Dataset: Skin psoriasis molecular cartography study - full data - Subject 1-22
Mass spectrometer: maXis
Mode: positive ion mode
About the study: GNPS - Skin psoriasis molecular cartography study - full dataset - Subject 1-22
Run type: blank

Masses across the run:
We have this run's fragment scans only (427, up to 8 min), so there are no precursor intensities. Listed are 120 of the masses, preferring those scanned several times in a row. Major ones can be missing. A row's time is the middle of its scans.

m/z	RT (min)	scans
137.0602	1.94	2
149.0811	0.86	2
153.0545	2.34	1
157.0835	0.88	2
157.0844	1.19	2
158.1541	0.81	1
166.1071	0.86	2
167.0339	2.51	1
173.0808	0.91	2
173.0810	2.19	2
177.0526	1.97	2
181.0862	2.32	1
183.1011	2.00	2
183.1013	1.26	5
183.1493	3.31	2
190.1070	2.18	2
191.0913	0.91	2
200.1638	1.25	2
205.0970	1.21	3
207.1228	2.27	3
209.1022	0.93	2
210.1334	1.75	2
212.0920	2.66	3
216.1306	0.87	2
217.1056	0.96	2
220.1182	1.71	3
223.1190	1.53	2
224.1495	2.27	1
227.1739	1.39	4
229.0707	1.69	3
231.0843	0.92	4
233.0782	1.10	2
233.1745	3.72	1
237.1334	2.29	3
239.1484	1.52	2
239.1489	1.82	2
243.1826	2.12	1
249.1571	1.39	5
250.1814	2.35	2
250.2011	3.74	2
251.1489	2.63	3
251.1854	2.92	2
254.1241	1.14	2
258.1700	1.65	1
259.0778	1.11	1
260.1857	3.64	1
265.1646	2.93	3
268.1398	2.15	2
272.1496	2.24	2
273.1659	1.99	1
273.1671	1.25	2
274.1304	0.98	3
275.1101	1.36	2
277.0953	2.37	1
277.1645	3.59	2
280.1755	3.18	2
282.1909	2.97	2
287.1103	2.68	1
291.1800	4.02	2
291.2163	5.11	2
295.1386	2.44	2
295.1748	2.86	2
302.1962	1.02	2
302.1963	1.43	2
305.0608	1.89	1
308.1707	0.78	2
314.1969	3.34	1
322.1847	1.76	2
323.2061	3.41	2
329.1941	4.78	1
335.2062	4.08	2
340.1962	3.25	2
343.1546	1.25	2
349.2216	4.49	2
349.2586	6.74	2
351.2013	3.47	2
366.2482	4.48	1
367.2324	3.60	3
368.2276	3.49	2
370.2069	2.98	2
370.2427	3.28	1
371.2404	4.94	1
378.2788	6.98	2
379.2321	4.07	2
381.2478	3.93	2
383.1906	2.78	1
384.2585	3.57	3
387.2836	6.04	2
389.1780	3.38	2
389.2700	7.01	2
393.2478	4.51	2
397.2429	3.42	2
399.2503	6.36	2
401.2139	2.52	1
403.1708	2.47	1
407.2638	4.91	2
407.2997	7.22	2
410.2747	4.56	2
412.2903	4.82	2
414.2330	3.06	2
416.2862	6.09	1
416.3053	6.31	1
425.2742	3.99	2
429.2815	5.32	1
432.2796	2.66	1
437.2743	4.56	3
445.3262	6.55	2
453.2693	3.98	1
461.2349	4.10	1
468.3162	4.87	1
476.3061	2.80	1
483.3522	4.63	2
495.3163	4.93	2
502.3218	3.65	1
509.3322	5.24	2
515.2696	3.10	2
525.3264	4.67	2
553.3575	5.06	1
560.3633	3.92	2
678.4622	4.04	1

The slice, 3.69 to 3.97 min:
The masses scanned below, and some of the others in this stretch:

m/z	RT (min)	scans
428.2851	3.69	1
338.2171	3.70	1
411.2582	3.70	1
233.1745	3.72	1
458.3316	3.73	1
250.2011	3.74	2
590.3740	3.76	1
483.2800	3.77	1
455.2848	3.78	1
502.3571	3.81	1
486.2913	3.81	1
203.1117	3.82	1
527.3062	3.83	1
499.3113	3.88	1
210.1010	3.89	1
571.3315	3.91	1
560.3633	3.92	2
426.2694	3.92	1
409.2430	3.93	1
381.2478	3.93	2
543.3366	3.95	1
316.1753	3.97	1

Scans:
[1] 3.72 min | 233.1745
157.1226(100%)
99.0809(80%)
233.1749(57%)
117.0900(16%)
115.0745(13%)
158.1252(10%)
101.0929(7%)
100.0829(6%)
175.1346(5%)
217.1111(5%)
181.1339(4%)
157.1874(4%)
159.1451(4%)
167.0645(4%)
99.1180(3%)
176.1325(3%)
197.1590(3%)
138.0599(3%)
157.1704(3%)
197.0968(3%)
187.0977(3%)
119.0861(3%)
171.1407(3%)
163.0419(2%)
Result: Composition C12H25O4+; not identified further. This ion alone may not settle the call. Confidence 0.97.

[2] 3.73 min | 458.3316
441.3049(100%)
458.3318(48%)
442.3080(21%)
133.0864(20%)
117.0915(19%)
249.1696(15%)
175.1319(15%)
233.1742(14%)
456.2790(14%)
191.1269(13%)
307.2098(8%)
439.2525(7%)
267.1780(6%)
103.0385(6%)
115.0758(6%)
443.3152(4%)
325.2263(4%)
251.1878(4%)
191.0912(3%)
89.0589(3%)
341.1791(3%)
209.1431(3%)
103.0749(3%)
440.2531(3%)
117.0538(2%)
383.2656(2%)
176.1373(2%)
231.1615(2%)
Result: Neutral losses: NH3 to 441.3049. By mass alone: 133.0864 C6H13O3+, 117.0915 C6H13O2+, 103.0385 C4H7O3+. Commonly read as 133.0864 (polyethylene glycol unit), though other structures fit.

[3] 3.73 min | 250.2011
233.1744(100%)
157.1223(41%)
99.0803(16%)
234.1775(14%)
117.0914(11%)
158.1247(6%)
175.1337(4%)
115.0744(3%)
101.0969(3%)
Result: Likely formula C12H24O4 ([M+NH4]+, ion C12H28NO4+). Confidence 0.97.

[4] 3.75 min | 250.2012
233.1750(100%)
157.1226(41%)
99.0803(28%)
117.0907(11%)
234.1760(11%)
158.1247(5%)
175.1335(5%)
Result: Likely formula C12H24O4 ([M+NH4]+, ion C12H28NO4+). Confidence 0.97.

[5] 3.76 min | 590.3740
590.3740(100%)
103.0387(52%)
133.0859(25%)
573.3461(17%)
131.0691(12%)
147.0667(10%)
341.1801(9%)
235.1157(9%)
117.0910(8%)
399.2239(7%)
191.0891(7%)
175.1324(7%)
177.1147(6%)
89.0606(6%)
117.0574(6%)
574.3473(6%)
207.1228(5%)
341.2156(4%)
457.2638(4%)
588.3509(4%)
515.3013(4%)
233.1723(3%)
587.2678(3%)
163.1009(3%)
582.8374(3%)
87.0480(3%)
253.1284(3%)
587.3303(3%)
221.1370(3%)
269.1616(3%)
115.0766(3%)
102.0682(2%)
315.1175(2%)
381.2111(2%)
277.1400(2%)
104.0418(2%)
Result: Neutral losses: NH3 to 573.3461. Peaks explained: 133.0859 C6H13O3+, 103.0387 C4H7O3+. Best ion formula, uncertain: C26H56NO13+. Confidence 0.80.

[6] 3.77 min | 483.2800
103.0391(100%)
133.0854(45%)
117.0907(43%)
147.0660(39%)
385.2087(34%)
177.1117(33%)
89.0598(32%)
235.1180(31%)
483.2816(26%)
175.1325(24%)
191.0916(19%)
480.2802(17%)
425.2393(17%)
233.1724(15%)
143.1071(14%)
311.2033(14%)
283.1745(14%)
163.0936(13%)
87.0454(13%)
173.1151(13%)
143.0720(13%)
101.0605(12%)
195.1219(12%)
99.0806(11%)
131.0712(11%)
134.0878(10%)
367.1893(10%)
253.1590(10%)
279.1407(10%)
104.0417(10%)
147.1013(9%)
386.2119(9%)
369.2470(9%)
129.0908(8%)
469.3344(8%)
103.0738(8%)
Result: Likely formula C22H42O11 ([M+H]+, ion C22H43O11+). Confidence 0.82.
Candidates for C22H42O11 [M+H]+, with the chance of each:
- 0.27 CCCCCC(=O)OCCOCCOCCOCCOCCOCCOCCOCC(=O)O
- 0.03 CC(=O)OCCOCCOCCOCCOCCOCCOCCOCC(=O)OC(C)(C)C
- 0.70 not listed

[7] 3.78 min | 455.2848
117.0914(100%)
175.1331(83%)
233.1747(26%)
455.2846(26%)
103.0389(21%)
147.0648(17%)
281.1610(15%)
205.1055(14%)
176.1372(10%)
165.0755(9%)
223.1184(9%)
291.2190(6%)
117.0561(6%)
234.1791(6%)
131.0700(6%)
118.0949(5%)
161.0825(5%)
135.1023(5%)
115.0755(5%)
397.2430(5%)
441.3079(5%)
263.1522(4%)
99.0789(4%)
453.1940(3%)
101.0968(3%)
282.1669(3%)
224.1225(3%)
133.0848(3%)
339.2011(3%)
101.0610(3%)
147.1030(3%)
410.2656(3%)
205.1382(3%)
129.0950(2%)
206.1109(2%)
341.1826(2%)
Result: Likely formula C21H42O10 ([M+H]+, ion C21H43O10+). Confidence 0.96.

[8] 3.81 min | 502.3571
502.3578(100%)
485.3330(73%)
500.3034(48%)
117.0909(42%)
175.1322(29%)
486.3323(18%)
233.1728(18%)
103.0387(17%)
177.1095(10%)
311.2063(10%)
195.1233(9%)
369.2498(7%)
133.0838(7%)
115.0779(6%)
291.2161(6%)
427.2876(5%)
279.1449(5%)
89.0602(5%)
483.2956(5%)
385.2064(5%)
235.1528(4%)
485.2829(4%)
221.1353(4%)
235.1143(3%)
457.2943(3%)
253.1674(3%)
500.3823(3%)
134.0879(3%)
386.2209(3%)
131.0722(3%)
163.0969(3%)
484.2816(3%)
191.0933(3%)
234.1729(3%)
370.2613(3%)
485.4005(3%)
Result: Neutral losses: NH3 to 485.3330. By mass alone: 103.0387 C4H7O3+, 89.0602 C4H9O2+.

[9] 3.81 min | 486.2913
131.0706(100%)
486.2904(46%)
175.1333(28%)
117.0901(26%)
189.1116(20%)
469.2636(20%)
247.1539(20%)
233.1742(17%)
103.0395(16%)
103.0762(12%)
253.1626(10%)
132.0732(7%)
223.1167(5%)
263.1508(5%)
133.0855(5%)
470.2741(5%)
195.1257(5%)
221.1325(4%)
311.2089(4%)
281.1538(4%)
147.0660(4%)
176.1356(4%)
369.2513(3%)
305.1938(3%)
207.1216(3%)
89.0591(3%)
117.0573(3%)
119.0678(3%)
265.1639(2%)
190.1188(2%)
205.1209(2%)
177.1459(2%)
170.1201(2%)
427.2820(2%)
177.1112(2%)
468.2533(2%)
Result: Neutral losses: NH3 to 469.2636. By mass alone: 103.0762 C5H11O2+, 103.0395 C4H7O3+.

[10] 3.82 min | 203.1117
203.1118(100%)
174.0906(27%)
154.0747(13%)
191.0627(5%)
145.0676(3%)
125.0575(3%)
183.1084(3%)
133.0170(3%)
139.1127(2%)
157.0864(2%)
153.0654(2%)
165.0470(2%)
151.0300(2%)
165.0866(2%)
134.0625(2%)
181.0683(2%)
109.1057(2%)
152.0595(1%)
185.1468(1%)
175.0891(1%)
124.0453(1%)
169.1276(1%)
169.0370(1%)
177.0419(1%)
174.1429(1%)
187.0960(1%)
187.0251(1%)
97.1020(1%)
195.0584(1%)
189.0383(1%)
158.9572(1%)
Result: By mass alone: 139.1127 C9H15O+.

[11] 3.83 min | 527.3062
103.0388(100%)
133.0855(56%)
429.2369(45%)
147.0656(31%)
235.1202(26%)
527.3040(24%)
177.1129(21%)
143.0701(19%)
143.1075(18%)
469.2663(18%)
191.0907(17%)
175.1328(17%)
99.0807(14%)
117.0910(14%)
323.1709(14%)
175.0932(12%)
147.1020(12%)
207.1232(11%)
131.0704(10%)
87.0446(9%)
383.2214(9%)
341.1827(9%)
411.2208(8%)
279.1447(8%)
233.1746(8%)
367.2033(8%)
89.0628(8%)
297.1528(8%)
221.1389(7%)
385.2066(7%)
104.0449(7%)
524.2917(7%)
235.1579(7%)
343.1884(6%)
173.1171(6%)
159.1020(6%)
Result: Likely formula C24H46O12 ([M+H]+, ion C24H47O12+). Confidence 0.80.

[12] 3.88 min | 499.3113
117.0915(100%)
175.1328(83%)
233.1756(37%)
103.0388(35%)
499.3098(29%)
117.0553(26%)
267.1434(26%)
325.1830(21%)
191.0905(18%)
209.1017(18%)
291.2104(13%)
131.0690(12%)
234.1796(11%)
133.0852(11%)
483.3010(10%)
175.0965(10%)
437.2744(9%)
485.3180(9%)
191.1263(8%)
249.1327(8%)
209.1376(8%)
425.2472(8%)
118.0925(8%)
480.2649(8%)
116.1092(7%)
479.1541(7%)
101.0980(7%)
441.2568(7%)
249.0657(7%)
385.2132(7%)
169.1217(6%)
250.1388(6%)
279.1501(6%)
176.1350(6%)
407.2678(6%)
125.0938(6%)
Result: Likely formula C23H46O11 ([M+H]+, ion C23H47O11+). Confidence 0.81.

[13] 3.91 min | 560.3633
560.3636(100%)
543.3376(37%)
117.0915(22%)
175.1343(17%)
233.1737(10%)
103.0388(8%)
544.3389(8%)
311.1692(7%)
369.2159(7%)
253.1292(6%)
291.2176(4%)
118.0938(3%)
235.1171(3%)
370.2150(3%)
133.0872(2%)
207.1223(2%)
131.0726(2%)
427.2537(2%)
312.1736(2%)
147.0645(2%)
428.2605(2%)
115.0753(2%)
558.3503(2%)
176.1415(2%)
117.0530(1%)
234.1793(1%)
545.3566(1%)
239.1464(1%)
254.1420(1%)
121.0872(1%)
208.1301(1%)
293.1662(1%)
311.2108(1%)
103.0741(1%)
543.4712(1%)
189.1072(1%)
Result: Composition C25H54NO12+; not identified further. Confidence 0.97.

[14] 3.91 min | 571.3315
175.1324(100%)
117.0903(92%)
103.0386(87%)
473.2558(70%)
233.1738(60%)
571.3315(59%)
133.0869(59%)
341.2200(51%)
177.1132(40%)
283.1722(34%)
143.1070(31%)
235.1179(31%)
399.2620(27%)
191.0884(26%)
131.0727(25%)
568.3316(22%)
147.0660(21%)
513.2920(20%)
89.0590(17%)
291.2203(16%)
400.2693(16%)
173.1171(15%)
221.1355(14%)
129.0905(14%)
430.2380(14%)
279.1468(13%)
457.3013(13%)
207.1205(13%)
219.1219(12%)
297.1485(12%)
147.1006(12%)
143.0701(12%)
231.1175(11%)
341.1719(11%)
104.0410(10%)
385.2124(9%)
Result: Peaks explained: 175.1324 C9H19O3+, 117.0903 C6H13O2+. Likely formula C26H50O13 ([M+H]+, ion C26H51O13+). Confidence 0.79. Class: Carboxylic acids and derivatives.
Candidates for C26H50O13 [M+H]+, with the chance of each:
- 0.28 CCCCCC(=O)OCCOCCOCCOCCOCCOCCOCCOCCOCCOCC(=O)O
- 0.72 not listed

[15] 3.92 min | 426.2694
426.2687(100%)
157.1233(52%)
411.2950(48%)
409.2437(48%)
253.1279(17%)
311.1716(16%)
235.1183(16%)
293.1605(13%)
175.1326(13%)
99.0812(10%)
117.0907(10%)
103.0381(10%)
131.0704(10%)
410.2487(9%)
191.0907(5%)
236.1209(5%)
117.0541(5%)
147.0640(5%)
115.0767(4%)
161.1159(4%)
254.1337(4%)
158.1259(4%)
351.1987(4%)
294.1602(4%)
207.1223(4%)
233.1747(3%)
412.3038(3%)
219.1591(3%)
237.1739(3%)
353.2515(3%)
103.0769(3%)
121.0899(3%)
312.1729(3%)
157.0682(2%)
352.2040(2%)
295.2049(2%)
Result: Likely formula C19H36O9 ([M+NH4]+, ion C19H40NO9+). Confidence 0.92.
Candidates for C19H36O9 [M+NH4]+, with the chance of each:
- 0.21 C=CCOCC(C)OCC(C)OCCOCCOCCOCCOCC(=O)O (in silico)
- 0.79 not listed

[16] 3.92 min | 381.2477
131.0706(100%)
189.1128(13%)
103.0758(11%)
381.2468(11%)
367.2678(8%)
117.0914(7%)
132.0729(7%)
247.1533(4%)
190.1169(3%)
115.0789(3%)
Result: Likely formula C18H36O8 ([M+H]+, ion C18H37O8+). Confidence 0.97. Class: Organooxygen compounds.
Candidates for C18H36O8 [M+H]+, with the chance of each:
- 0.15 CC(O)COC(C)COC(C)COC(C)COC(C)COC(C)C(=O)O (in silico)
- 0.09 CC(O)COC(C)COC(C)COC(C)C(=O)OC(C)COC(C)CO
- 0.04 CC(O)COC(C)COC(C)COC(C)COC(C)COCCC(=O)O
- 0.72 not listed

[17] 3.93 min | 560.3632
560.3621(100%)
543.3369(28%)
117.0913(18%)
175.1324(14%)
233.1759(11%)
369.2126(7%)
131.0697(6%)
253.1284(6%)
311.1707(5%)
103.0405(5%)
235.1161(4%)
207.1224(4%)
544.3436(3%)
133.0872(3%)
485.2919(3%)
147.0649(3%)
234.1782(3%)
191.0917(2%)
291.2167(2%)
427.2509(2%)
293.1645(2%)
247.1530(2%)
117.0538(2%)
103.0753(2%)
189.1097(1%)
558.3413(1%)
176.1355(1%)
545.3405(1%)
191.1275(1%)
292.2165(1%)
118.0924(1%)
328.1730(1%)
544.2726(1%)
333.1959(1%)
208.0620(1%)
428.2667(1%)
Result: Peaks explained: 543.3369 C25H51O12+, 117.0913 C6H13O2+. Likely formula C25H50O12 ([M+NH4]+, ion C25H54NO12+). Confidence 0.96.

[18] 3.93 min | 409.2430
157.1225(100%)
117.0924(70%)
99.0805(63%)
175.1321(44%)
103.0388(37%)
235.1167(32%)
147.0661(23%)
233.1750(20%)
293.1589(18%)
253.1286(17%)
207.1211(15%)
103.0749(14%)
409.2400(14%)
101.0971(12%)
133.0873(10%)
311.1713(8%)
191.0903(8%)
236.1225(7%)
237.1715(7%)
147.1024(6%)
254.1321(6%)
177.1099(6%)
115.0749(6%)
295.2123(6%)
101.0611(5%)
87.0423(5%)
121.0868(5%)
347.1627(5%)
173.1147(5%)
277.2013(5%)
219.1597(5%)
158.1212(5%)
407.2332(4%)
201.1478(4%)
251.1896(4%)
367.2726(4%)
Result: Appears at about the same time as scan 15, and together they fit one molecule, C19H36O9, as [M+NH4]+ there and [M+H]+ here. The ion is then C19H37O9+.

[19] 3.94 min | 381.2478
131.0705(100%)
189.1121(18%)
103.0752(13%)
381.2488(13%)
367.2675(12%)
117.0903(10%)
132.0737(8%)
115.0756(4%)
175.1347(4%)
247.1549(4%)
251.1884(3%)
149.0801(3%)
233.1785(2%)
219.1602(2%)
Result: Likely formula C18H36O8 ([M+H]+, ion C18H37O8+). Confidence 0.98. Class: Organooxygen compounds.
Candidates for C18H36O8 [M+H]+, with the chance of each:
- 0.15 CC(O)COC(C)COC(C)COC(C)COC(C)COC(C)C(=O)O (in silico)
- 0.09 CC(O)COC(C)COC(C)COC(C)C(=O)OC(C)COC(C)CO
- 0.04 CC(O)COC(C)COC(C)COC(C)COC(C)COCCC(=O)O
- 0.72 not listed

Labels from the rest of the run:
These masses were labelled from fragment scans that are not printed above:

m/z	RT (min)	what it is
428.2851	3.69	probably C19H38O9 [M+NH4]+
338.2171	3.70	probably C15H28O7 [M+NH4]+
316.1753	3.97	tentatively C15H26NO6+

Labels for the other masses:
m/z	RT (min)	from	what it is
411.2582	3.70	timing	probably [M+H]+ of the molecule that gives 428.2851 (C19H38O9)
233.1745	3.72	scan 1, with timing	probably [M+H]+ of the molecule that gives 250.2011 (C12H24O4)
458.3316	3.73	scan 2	unknown
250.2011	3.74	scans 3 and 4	probably C12H24O4 [M+NH4]+
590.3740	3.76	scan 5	tentatively C26H56NO13+
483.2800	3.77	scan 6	probably C22H42O11 [M+H]+
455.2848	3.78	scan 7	probably C21H42O10 [M+H]+, in a PEG-type series, so probably a contaminant
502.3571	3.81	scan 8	unknown
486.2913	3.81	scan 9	unknown
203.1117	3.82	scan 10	unknown
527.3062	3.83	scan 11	probably C24H46O12 [M+H]+
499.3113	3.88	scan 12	probably C23H46O11 [M+H]+, in a PEG-type series, so probably a contaminant
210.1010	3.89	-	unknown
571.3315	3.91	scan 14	probably C26H50O13 [M+H]+
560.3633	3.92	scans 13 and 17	probably C25H50O12 [M+NH4]+
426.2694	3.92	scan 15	probably C19H36O9 [M+NH4]+
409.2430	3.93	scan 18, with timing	probably [M+H]+ of the molecule that gives 426.2694 (C19H36O9)
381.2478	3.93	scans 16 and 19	probably C18H36O8 [M+H]+
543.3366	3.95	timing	probably [M+H]+ of the molecule that gives 560.3633 (C25H50O12)

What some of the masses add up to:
- At 3.69 min, 2 masses probably come from one molecule, C19H38O9: 428.2851 [M+NH4]+ and 411.2582 [M+H]+.
- At 3.74 min, 2 masses probably come from one molecule, C12H24O4: 250.2011 [M+NH4]+ and 233.1745 [M+H]+.
- At 3.92 min, 2 masses probably come from one molecule, C25H50O12: 560.3633 [M+NH4]+ and 543.3366 [M+H]+.
- At 3.92 min, 2 masses probably come from one molecule, C19H36O9: 426.2694 [M+NH4]+ and 409.2430 [M+H]+.